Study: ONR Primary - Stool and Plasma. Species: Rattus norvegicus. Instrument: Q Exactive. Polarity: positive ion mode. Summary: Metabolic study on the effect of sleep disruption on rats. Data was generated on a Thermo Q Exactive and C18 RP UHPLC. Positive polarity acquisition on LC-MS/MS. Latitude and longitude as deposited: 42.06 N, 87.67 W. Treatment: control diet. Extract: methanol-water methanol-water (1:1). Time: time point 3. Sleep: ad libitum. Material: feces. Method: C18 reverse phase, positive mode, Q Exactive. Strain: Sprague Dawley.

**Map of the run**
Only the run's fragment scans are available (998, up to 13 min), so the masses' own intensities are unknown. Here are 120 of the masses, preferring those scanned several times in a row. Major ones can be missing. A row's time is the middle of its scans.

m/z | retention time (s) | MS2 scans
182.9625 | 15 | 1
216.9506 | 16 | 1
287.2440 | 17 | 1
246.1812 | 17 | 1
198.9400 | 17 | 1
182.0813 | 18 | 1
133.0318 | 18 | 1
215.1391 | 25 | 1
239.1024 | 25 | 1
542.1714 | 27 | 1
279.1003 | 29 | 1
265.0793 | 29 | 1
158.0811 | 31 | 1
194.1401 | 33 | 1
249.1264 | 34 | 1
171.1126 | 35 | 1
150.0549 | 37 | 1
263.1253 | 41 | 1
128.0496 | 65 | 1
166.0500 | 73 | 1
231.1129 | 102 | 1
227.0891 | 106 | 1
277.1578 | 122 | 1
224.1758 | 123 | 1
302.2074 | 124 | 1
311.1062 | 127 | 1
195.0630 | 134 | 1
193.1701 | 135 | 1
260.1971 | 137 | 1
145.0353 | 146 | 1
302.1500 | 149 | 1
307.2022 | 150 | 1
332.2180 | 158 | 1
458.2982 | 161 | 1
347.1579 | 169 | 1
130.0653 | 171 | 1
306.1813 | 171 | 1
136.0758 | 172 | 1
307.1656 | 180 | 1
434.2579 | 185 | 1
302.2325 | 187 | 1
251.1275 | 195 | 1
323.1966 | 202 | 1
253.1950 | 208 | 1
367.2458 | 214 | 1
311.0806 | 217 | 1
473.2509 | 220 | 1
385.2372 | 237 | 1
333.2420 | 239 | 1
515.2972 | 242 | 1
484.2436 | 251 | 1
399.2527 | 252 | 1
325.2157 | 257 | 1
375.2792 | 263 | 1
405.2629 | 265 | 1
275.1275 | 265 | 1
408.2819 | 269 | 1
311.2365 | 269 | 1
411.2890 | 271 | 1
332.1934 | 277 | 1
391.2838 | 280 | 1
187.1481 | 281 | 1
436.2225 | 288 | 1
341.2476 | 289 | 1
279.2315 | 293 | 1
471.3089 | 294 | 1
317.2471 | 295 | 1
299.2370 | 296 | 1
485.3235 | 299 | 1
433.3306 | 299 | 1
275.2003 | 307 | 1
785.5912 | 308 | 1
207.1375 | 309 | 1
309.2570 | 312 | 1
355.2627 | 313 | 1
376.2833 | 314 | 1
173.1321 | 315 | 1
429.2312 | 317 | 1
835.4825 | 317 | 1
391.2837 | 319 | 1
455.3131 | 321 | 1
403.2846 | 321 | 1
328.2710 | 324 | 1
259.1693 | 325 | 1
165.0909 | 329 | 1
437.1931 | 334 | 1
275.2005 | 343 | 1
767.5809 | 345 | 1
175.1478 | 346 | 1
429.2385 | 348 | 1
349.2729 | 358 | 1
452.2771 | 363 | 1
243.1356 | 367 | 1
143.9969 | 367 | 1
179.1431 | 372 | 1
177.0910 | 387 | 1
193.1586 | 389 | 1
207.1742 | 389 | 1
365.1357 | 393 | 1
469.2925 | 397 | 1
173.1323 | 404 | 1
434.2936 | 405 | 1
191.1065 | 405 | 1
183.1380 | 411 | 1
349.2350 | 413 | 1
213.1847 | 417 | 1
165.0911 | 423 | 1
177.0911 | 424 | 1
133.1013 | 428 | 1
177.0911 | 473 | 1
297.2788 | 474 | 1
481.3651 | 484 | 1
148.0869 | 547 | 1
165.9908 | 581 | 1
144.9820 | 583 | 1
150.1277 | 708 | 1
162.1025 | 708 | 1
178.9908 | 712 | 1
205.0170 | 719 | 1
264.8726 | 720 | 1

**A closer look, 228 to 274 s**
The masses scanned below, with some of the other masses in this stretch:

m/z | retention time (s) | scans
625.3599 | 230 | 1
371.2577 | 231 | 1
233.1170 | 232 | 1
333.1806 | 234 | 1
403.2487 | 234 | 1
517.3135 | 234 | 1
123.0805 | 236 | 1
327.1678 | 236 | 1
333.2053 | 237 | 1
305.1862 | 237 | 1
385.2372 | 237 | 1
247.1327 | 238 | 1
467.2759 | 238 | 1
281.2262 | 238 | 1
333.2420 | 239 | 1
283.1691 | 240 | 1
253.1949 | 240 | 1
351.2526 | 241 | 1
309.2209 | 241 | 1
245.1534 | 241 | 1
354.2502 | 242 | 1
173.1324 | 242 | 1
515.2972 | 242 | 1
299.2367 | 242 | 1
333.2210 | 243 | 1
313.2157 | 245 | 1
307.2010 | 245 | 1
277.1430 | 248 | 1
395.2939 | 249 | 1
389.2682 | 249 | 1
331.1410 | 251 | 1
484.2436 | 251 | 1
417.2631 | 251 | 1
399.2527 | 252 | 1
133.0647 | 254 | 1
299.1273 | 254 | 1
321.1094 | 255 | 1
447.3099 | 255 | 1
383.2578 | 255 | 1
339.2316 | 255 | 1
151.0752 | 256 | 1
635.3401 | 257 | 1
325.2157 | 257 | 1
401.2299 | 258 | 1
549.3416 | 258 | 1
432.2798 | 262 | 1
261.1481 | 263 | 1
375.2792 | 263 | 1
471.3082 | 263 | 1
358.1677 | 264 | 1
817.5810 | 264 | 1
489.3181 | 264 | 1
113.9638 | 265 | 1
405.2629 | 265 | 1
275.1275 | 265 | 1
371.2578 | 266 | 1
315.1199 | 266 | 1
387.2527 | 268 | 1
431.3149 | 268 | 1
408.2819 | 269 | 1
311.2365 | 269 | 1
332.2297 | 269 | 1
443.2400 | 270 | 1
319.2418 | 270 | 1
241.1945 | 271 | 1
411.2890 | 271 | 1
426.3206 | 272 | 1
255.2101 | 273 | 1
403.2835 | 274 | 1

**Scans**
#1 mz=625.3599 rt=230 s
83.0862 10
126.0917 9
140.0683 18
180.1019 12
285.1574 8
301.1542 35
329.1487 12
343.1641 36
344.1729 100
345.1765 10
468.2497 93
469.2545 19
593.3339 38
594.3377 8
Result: Ion C34H49N4O7+, likely [M+H]+ of C34H48N4O7; structure open. Likely class: Tetrapyrroles and derivatives.
Peak assignments: 83.0862 C6H11+; 126.0917 C7H12NO+; 180.1019 C10H14NO2+; 301.1542 C17H21N2O3+; 329.1487 C18H21N2O4+; 343.1641 C16H25NO7+•; 344.1729 C19H24N2O4+•; 468.2497 C26H34N3O5+ (C8H15NO2 lost); 593.3339 C33H45N4O6+ (CH4O lost)

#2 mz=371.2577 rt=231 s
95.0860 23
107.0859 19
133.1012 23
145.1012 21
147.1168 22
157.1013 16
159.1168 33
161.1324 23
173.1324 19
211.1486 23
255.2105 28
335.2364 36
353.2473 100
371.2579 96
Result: Composition C24H35O3+; not identified further. Likely class: Steroids and steroid derivatives.
Peak assignments: 95.0860 C7H11+; 107.0859 C8H11+; 133.1012 C10H13+; 145.1012 C11H13+; 147.1168 C11H15+; 157.1013 C12H13+; 159.1168 C12H15+; 161.1324 C12H17+; 173.1324 C13H17+ (C11H18O3 lost); 211.1486 C16H19+ (C8H16O3 lost); 255.2105 C19H27+ (C5H8O3 lost); 335.2364 C24H31O+ (2 H2O lost); 353.2473 C24H33O2+ (H2O lost); 371.2579 C24H35O3+ (precursor)

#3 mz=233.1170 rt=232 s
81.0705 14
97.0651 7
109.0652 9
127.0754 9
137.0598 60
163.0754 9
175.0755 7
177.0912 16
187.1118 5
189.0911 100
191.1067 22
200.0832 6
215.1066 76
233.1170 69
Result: Composition C14H17O3+; not identified further.
Peak assignments: 81.0705 C6H9+ (C8H8O3 lost); 97.0651 C6H9O+ (C8H8O2 lost); 109.0652 C7H9O+ (C7H8O2 lost); 127.0754 C7H11O2+ (C7H6O lost); 137.0598 C8H9O2+ (C6H8O lost); 163.0754 C10H11O2+ (C4H6O lost); 175.0755 C11H11O2+ (C3H6O lost); 177.0912 C11H13O2+ (C3H4O lost); 187.1118 C13H15O+ (CH2O2 lost); 189.0911 C12H13O2+ (C2H4O lost); 191.1067 C12H15O2+ (C2H2O lost); 215.1066 C14H15O2+ (H2O lost); 233.1170 C14H17O3+ (precursor)

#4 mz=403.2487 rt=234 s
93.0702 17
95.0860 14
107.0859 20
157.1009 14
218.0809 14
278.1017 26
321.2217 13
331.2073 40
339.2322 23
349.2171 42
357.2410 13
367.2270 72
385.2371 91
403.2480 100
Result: Composition C24H35O5+; not identified further. Likely class: Steroids and steroid derivatives.
Peak assignments: 93.0702 C7H9+; 95.0860 C7H11+; 107.0859 C8H11+; 157.1009 C12H13+; 321.2217 C23H29O+; 331.2073 C24H27O+; 339.2322 C23H31O2+ (CH2O2 + H2O lost); 349.2171 C24H29O2+ (3 H2O lost); 367.2270 C24H31O3+ (2 H2O lost); 385.2371 C24H33O4+ (H2O lost); 403.2480 C24H35O5+ (precursor)

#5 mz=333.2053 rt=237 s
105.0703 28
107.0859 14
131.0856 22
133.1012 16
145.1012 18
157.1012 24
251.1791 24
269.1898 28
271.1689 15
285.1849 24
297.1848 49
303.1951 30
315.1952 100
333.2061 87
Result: Composition C20H29O4+; not identified further.
Peak assignments: 105.0703 C8H9+; 107.0859 C8H11+; 131.0856 C10H11+; 133.1012 C10H13+; 145.1012 C11H13+ (C9H16O4 lost); 157.1012 C12H13+ (C8H16O4 lost); 251.1791 C19H23+; 269.1898 C19H25O+ (CH2O2 + H2O lost); 271.1689 C18H23O2+ (C2H6O2 lost); 285.1849 C19H25O2+ (CH4O2 lost); 297.1848 C20H25O2+ (2 H2O lost); 303.1951 C19H27O3+ (CH2O lost); 315.1952 C20H27O3+ (H2O lost); 333.2061 C20H29O4+ (precursor)

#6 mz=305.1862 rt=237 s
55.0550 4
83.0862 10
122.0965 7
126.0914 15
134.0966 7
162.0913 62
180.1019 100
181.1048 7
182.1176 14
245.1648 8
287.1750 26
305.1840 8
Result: Best ion formula, uncertain: C17H25N2O3+. This ion alone may not settle the call.
Peak assignments: 55.0550 C4H7+; 83.0862 C6H11+; 122.0965 C8H12N+ (C9H13NO3 lost); 126.0914 C7H12NO+ (C10H13NO2 lost); 134.0966 C9H12N+ (C8H13NO3 lost); 162.0913 C10H12NO+ (C7H13NO2 lost); 180.1019 C10H14NO2+ (C7H11NO lost); 182.1176 C10H16NO2+ (C7H9NO lost); 245.1648 C15H21N2O+ (C2H4O2 lost); 287.1750 C17H23N2O2+ (H2O lost); 305.1840 C17H25N2O3+ (precursor)

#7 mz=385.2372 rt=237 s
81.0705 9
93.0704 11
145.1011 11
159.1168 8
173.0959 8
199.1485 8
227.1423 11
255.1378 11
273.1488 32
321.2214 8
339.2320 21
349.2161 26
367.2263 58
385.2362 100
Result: Composition C24H33O4+; not identified further. Likely class: Steroids and steroid derivatives.
Peak assignments: 81.0705 C6H9+; 93.0704 C7H9+; 145.1011 C11H13+; 159.1168 C12H15+; 173.0959 C12H13O+; 199.1485 C15H19+ (C9H14O4 lost); 227.1423 C16H19O+ (C8H14O3 lost); 255.1378 C17H19O2+ (C7H14O2 lost); 273.1488 C17H21O3+ (C7H12O lost); 321.2214 C23H29O+ (CH2O2 + H2O lost); 339.2320 C23H31O2+ (CH2O2 lost); 349.2161 C24H29O2+ (2 H2O lost); 367.2263 C24H31O3+ (H2O lost); 385.2362 C24H33O4+ (precursor)

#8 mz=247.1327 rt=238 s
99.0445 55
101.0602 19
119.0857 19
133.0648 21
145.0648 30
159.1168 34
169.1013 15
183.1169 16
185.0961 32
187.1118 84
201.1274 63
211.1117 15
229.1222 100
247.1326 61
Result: Composition C15H19O3+; not identified further.
Peak assignments: 99.0445 C5H7O2+ (C10H12O lost); 101.0602 C5H9O2+ (C10H10O lost); 119.0857 C9H11+ (C6H8O3 lost); 133.0648 C9H9O+ (C6H10O2 lost); 145.0648 C10H9O+ (C5H10O2 lost); 159.1168 C12H15+ (C3H4O3 lost); 169.1013 C13H13+ (C2H6O3 lost); 183.1169 C14H15+ (CH2O2 + H2O lost); 185.0961 C13H13O+ (C2H6O2 lost); 187.1118 C13H15O+ (C2H4O2 lost); 201.1274 C14H17O+ (CH2O2 lost); 211.1117 C15H15O+ (2 H2O lost); 229.1222 C15H17O2+ (H2O lost); 247.1326 C15H19O3+ (precursor)

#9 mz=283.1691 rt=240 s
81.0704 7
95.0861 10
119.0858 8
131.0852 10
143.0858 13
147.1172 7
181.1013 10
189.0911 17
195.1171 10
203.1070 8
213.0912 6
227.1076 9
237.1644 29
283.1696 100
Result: Composition C19H23O2+; not identified further.
Peak assignments: 81.0704 C6H9+; 95.0861 C7H11+ (C12H12O2 lost); 119.0858 C9H11+ (C10H12O2 lost); 131.0852 C10H11+ (C9H12O2 lost); 143.0858 C11H11+ (C8H12O2 lost); 147.1172 C11H15+ (C8H8O2 lost); 181.1013 C14H13+ (C5H10O2 lost); 189.0911 C12H13O2+ (C7H10 lost); 195.1171 C15H15+ (C4H8O2 lost); 203.1070 C13H15O2+ (C6H8 lost); 213.0912 C14H13O2+ (C5H10 lost); 227.1076 C15H15O2+ (C4H8 lost); 237.1644 C18H21+ (CH2O2 lost); 283.1696 C19H23O2+ (precursor)

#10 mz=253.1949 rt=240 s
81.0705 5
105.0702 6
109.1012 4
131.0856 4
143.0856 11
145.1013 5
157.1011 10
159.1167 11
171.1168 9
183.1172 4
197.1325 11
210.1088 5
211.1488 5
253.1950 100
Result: Composition C19H25+; not identified further.
Peak assignments: 81.0705 C6H9+ (C13H16 lost); 105.0702 C8H9+ (C11H16 lost); 109.1012 C8H13+ (C11H12 lost); 131.0856 C10H11+ (C9H14 lost); 143.0856 C11H11+ (C8H14 lost); 145.1013 C11H13+ (C8H12 lost); 157.1011 C12H13+ (C7H12 lost); 159.1167 C12H15+ (C7H10 lost); 171.1168 C13H15+ (C6H10 lost); 183.1172 C14H15+ (C5H10 lost); 197.1325 C15H17+ (C4H8 lost); 211.1488 C16H19+ (C3H6 lost); 253.1950 C19H25+ (precursor)
Chance of each structure: CC12CCC(O)CC1=CCC1C2CCC23CC2=CCC13 as [M+H-H2O]+: 0.10; Dehydroepiandrosterone, CC12CCC3C(CC=C4CC(O)CCC43C)C1CCC2=O as [M+H-2H2O]+: 0.08; CC12C=CCC1C1C(O)C=C3CC(O)CCC3(C)C1CC2 as [M+H-2H2O]+ (in silico): 0.03; something else: 0.79

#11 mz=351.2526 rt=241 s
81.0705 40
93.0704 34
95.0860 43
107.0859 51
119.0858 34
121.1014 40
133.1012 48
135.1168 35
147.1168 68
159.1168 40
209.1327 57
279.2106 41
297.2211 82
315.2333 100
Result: Ion C21H35O4+, likely [M+H]+ of C21H34O4; structure open. Likely class: Steroids and steroid derivatives.
Peak assignments: 81.0705 C6H9+; 93.0704 C7H9+; 95.0860 C7H11+; 107.0859 C8H11+; 119.0858 C9H11+; 121.1014 C9H13+; 133.1012 C10H13+; 135.1168 C10H15+; 147.1168 C11H15+; 159.1168 C12H15+ (C9H20O4 lost); 279.2106 C21H27+; 297.2211 C21H29O+ (3 H2O lost); 315.2333 C21H31O2+ (2 H2O lost)
Chance of each structure for C21H34O4 [M+H]+: 3alpha,20alpha,21-Trihydroxy-5beta-pregnane-11-one, CC12CC(=O)C3C(CCC4CC(O)CCC43C)C1CCC2C(O)CO: 0.30; Pregnanetriolone, CC(O)C1(O)CCC2C3CCC4CC(O)CCC4(C)C3C(=O)CC21C: 0.07; something else: 0.63

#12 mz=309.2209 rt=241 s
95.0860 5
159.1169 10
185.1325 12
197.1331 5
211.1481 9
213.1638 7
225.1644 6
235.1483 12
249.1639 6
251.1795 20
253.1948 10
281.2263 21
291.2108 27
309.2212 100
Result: Composition C22H29O+; not identified further.
Peak assignments: 95.0860 C7H11+; 159.1169 C12H15+ (C10H14O lost); 185.1325 C14H17+ (C8H12O lost); 197.1331 C15H17+ (C7H12O lost); 211.1481 C16H19+ (C6H10O lost); 213.1638 C16H21+ (C6H8O lost); 225.1644 C17H21+ (C5H8O lost); 235.1483 C18H19+ (C4H10O lost); 249.1639 C19H21+ (C3H8O lost); 251.1795 C19H23+ (C3H6O lost); 253.1948 C19H25+ (C3H4O lost); 281.2263 C21H29+ (CO lost); 291.2108 C22H27+ (H2O lost); 309.2212 C22H29O+ (precursor)

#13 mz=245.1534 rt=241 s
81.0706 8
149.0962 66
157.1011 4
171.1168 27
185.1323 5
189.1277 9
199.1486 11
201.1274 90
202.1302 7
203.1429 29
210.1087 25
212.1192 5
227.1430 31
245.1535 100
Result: Composition C16H21O2+; not identified further.
Peak assignments: 81.0706 C6H9+ (C10H12O2 lost); 149.0962 C10H13O+ (C6H8O lost); 157.1011 C12H13+ (C4H8O2 lost); 171.1168 C13H15+ (C3H6O2 lost); 185.1323 C14H17+ (C2H4O2 lost); 189.1277 C13H17O+ (C3H4O lost); 199.1486 C15H19+ (CH2O2 lost); 201.1274 C14H17O+ (C2H4O lost); 203.1429 C14H19O+ (C2H2O lost); 227.1430 C16H19O+ (H2O lost); 245.1535 C16H21O2+ (precursor)

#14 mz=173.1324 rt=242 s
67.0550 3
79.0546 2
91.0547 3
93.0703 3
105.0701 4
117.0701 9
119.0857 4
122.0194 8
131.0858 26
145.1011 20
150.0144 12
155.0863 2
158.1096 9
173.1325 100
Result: Composition C13H17+; not identified further.
Peak assignments: 67.0550 C5H7+ (C8H10 lost); 79.0546 C6H7+ (C7H10 lost); 91.0547 C7H7+ (C6H10 lost); 93.0703 C7H9+ (C6H8 lost); 105.0701 C8H9+ (C5H8 lost); 117.0701 C9H9+ (C4H8 lost); 119.0857 C9H11+ (C4H6 lost); 131.0858 C10H11+ (C3H6 lost); 145.1011 C11H13+ (C2H4 lost); 158.1096 C12H14+•; 173.1325 C13H17+ (precursor)
Chance of each structure: 4,6,7-trimethyl-1,2,3,4-tetrahydronaphthalen-1-ol, Cc1cc2c(cc1C)C(O)CCC2C as [M+H-H2O]+: 0.10; 2,2,4,7-tetramethyl-1,3-dihydroinden-1-ol, Cc1ccc(C)c2c1CC(C)(C)C2O as [M+H-H2O]+: 0.04; 1,1,6-Trimethyl-1,2-dihydronaphthalene, Cc1ccc2c(c1)C=CCC2(C)C as [M+H]+: 0.03; something else: 0.83

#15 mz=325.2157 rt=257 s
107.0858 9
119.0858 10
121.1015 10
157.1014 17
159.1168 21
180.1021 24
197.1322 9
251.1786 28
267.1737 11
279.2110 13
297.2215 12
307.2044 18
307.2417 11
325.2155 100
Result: Composition C22H29O2+; not identified further.
Peak assignments: 107.0858 C8H11+; 119.0858 C9H11+; 121.1015 C9H13+; 157.1014 C12H13+ (C10H16O2 lost); 159.1168 C12H15+ (C10H14O2 lost); 197.1322 C15H17+ (C7H12O2 lost); 267.1737 C19H23O+ (C3H6O lost); 279.2110 C21H27+ (CH2O2 lost); 297.2215 C21H29O+ (CO lost); 325.2155 C22H29O2+ (precursor)

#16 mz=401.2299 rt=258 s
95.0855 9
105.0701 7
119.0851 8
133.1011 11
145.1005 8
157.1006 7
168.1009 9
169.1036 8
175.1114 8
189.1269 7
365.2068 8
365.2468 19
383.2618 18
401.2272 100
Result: By mass alone: 133.1011 C10H13+, 119.0851 C9H11+, 105.0701 C8H9+, 95.0855 C7H11+.

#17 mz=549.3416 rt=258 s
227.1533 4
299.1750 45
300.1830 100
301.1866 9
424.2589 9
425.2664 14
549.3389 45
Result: Ion C32H45N4O4+, likely [M+H]+ of C32H44N4O4; structure open. A better scan would help confirm this.
Peak assignments: 299.1750 C18H23N2O2+; 300.1830 C18H24N2O2+•; 424.2589 C25H34N3O3+ (C7H11NO lost); 425.2664 C25H35N3O3+•; 549.3389 C32H45N4O4+ (precursor)

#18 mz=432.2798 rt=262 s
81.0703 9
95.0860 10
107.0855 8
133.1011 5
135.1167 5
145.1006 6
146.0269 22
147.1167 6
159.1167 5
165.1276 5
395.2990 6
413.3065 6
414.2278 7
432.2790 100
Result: Best ion formula, uncertain: C24H40NaO5+. The selected precursor is its M+1 isotope peak.

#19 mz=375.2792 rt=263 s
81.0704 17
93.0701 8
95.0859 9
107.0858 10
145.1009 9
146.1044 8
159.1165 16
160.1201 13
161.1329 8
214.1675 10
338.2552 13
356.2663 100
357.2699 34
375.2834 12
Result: By mass alone: 161.1329 C12H17+, 159.1165 C12H15+, 145.1009 C11H13+, 107.0858 C8H11+, 95.0859 C7H11+, 93.0701 C7H9+, 81.0704 C6H9+.

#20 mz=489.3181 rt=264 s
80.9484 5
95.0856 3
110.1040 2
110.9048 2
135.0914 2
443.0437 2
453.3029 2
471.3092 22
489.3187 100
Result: Best ion formula, uncertain: C27H46NaO6+.
Peak assignments: 95.0856 C7H11+; 471.3092 C27H44NaO5+ (H2O lost); 489.3187 C27H46NaO6+ (precursor)
Chance of each structure for C27H46O6 [M+Na]+: CC(C(O)CCC(C)(C)O)C1CCC2(O)C3CC(=O)C4CC(O)C(O)CC4(C)C3CCC12C: 0.07; Baulamycin B, CC(=O)C(C)CC(C)CC(C)CCC(O)CC(O)C(CC(C)C)C(O)c1cc(O)cc(O)c1: 0.04; something else: 0.89

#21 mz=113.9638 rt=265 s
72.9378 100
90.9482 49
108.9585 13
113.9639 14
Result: Reads as iron adduct ion (FeC2H4NO+).

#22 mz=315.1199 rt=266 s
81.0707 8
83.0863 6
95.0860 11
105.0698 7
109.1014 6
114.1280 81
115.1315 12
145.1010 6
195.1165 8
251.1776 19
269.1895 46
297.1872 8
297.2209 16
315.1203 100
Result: Best ion formula, uncertain: C16H20NaO5+. This ion alone may not settle the call. Some main peaks are unassigned, so the spectrum may be mixed.

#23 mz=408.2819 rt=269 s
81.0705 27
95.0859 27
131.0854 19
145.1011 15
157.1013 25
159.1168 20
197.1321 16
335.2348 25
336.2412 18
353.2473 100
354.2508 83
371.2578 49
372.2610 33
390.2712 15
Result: Ion C24H39O5+, likely [M+H]+ of C24H38O5; structure open. Likely class: Steroids and steroid derivatives. The selected precursor is its M+1 isotope peak.

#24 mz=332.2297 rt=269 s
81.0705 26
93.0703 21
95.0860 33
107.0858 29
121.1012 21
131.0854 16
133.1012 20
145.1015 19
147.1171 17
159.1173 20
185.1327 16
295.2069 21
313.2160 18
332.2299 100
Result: Best ion formula, uncertain: C21H31O3+. The selected precursor is its M+1 isotope peak.

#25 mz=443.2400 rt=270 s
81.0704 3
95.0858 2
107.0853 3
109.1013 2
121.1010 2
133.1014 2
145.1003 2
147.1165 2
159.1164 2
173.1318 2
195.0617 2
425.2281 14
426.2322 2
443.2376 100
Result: By mass alone: 159.1164 C12H15+, 147.1165 C11H15+, 133.1014 C10H13+, 121.1010 C9H13+, 109.1013 C8H13+, 107.0853 C8H11+, 95.0858 C7H11+, 81.0704 C6H9+. Candidate ion formulas, none certain: C21H35N2O8+, score 0.17.

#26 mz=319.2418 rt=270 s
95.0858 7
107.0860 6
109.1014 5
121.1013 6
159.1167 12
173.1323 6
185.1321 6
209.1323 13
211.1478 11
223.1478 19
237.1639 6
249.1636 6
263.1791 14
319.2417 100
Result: Best ion formula, uncertain: C24H31+.
Peak assignments: 95.0858 C7H11+; 107.0860 C8H11+; 109.1014 C8H13+; 121.1013 C9H13+ (C15H18 lost); 159.1167 C12H15+ (C12H16 lost); 173.1323 C13H17+ (C11H14 lost); 185.1321 C14H17+ (C10H14 lost); 209.1323 C16H17+ (C8H14 lost); 211.1478 C16H19+ (C8H12 lost); 223.1478 C17H19+ (C7H12 lost); 237.1639 C18H21+ (C6H10 lost); 249.1636 C19H21+ (C5H10 lost); 263.1791 C20H23+ (C4H8 lost); 319.2417 C24H31+ (precursor)

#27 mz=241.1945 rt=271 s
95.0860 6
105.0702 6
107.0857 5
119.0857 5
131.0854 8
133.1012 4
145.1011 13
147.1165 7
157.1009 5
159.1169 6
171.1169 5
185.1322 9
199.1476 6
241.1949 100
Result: Ion C18H25+, likely [M+H-2H2O]+ of C18H28O2; structure open.
Peak assignments: 95.0860 C7H11+ (C11H14 lost); 105.0702 C8H9+ (C10H16 lost); 107.0857 C8H11+ (C10H14 lost); 119.0857 C9H11+ (C9H14 lost); 131.0854 C10H11+ (C8H14 lost); 133.1012 C10H13+ (C8H12 lost); 145.1011 C11H13+ (C7H12 lost); 147.1165 C11H15+ (C7H10 lost); 157.1009 C12H13+ (C6H12 lost); 159.1169 C12H15+ (C6H10 lost); 171.1169 C13H15+ (C5H10 lost); 185.1322 C14H17+ (C4H8 lost); 199.1476 C15H19+ (C3H6 lost); 241.1949 C18H25+ (precursor)
Chance of each structure: 19 norandrosterone, CC12CCC3C4CCC(O)CC4CCC3C1CCC2=O as [M+H-2H2O]+: 0.21; CC1=C2CCC3C4=C(CCC3C2CC1)CC(O)CC4 as [M+H-H2O]+: 0.08; CC12CCC3C4=C(CCCC4)CCC3C1CCC2=O as [M+H-H2O]+: 0.03; something else: 0.68

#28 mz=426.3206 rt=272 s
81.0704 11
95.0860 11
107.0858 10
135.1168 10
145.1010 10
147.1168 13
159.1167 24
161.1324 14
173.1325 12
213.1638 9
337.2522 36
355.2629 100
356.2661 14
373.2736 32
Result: [M+NH4]+ of C24H40O5, probably Muricholic acid, CC(CCC(=O)O)C1CCC2C3C(O)C(O)C4CC(O)CCC4(C)C3CCC12C. Likely class: Steroids and steroid derivatives.
Peak assignments: 81.0704 C6H9+; 95.0860 C7H11+; 107.0858 C8H11+; 135.1168 C10H15+; 145.1010 C11H13+; 147.1168 C11H15+; 159.1167 C12H15+; 161.1324 C12H17+; 173.1325 C13H17+; 213.1638 C16H21+; 337.2522 C24H33O+; 355.2629 C24H35O2+; 373.2736 C24H37O3+ (2 H2O + NH3 lost)
Chance of each structure for C24H40O5 [M+NH4]+: Muricholic acid, CC(CCC(=O)O)C1CCC2C3C(O)C(O)C4CC(O)CCC4(C)C3CCC12C: 0.73; CC(CCC(=O)O)C1CCC2C3C(O)CC4CC(O)CCC4(C)C3C(O)CC12C: 0.05; something else: 0.22

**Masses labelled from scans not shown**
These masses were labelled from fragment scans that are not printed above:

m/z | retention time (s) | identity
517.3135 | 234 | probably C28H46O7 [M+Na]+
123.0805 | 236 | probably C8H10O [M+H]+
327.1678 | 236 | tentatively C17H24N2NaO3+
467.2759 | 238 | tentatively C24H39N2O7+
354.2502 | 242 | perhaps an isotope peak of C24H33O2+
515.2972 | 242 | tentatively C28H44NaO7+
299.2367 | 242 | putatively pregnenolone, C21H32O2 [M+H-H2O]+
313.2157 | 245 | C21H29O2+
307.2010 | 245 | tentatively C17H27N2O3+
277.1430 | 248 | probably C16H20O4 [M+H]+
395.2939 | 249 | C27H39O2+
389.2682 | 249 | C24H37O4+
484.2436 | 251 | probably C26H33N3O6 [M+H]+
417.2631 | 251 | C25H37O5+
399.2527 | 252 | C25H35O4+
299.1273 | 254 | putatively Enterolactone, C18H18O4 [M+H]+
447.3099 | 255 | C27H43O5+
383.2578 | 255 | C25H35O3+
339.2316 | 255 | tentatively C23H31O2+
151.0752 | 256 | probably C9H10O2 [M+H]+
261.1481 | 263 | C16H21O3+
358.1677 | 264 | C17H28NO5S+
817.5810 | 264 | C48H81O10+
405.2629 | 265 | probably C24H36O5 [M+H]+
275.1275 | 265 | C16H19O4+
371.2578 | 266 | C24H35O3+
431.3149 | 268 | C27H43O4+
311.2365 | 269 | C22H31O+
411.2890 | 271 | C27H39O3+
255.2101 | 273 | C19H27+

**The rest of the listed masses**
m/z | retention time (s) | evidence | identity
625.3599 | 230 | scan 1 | probably C34H48N4O7 [M+H]+
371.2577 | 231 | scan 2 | C24H35O3+
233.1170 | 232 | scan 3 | C14H17O3+
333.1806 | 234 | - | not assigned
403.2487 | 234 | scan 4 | C24H35O5+
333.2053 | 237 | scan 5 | C20H29O4+
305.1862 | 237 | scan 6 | tentatively C17H25N2O3+
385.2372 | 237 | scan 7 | C24H33O4+
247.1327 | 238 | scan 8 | C15H19O3+
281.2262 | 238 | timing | probably [M+H-2H2O]+ of the molecule that gives 299.2367 (putatively pregnenolone)
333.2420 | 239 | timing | probably [M+H-H2O]+ of the molecule that gives 351.2526 (C21H34O4)
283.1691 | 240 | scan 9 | C19H23O2+
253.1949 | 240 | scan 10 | C19H25+
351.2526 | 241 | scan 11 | probably C21H34O4 [M+H]+
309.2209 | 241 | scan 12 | C22H29O+
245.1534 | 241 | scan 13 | C16H21O2+
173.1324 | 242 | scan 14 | C13H17+
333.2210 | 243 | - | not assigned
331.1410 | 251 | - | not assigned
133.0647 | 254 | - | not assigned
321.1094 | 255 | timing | probably [M+Na]+ of the molecule that gives 299.1273 (putatively Enterolactone)
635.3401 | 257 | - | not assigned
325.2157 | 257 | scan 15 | C22H29O2+
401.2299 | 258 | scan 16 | not assigned
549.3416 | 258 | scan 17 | probably C32H44N4O4 [M+H]+
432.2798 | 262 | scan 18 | perhaps an isotope peak of C24H40NaO5+
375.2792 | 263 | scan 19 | not assigned
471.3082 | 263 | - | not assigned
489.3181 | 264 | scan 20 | tentatively C27H46NaO6+
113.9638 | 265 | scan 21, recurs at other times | probably an iron adduct ion (perhaps background, or a peak's tail)
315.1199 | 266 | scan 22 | tentatively C16H20NaO5+ (the spectrum may be mixed)
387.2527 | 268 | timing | probably [M+H-H2O]+ of the molecule that gives 405.2629 (C24H36O5)
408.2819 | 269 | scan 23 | perhaps an isotope peak of C24H39O5+
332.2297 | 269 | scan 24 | perhaps an isotope peak of C21H31O3+
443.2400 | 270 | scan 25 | not assigned
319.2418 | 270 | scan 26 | tentatively C24H31+
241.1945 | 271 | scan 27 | probably C18H28O2 [M+H-2H2O]+
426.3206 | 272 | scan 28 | likely Muricholic acid, C24H40O5 [M+NH4]+
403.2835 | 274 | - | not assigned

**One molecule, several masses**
- At 241 s, 2 masses probably come from one molecule, C21H34O4: 351.2526 [M+H]+ and 333.2420 [M+H-H2O]+.
- At 242 s, 2 masses probably come from one molecule, putatively pregnenolone (C21H32O2): 299.2367 [M+H-H2O]+ and 281.2262 [M+H-2H2O]+.
- At 254 s, 2 masses probably come from one molecule, putatively Enterolactone (C18H18O4): 299.1273 [M+H]+ and 321.1094 [M+Na]+.
- At 265 s, 2 masses probably come from one molecule, C24H36O5: 405.2629 [M+H]+ and 387.2527 [M+H-H2O]+.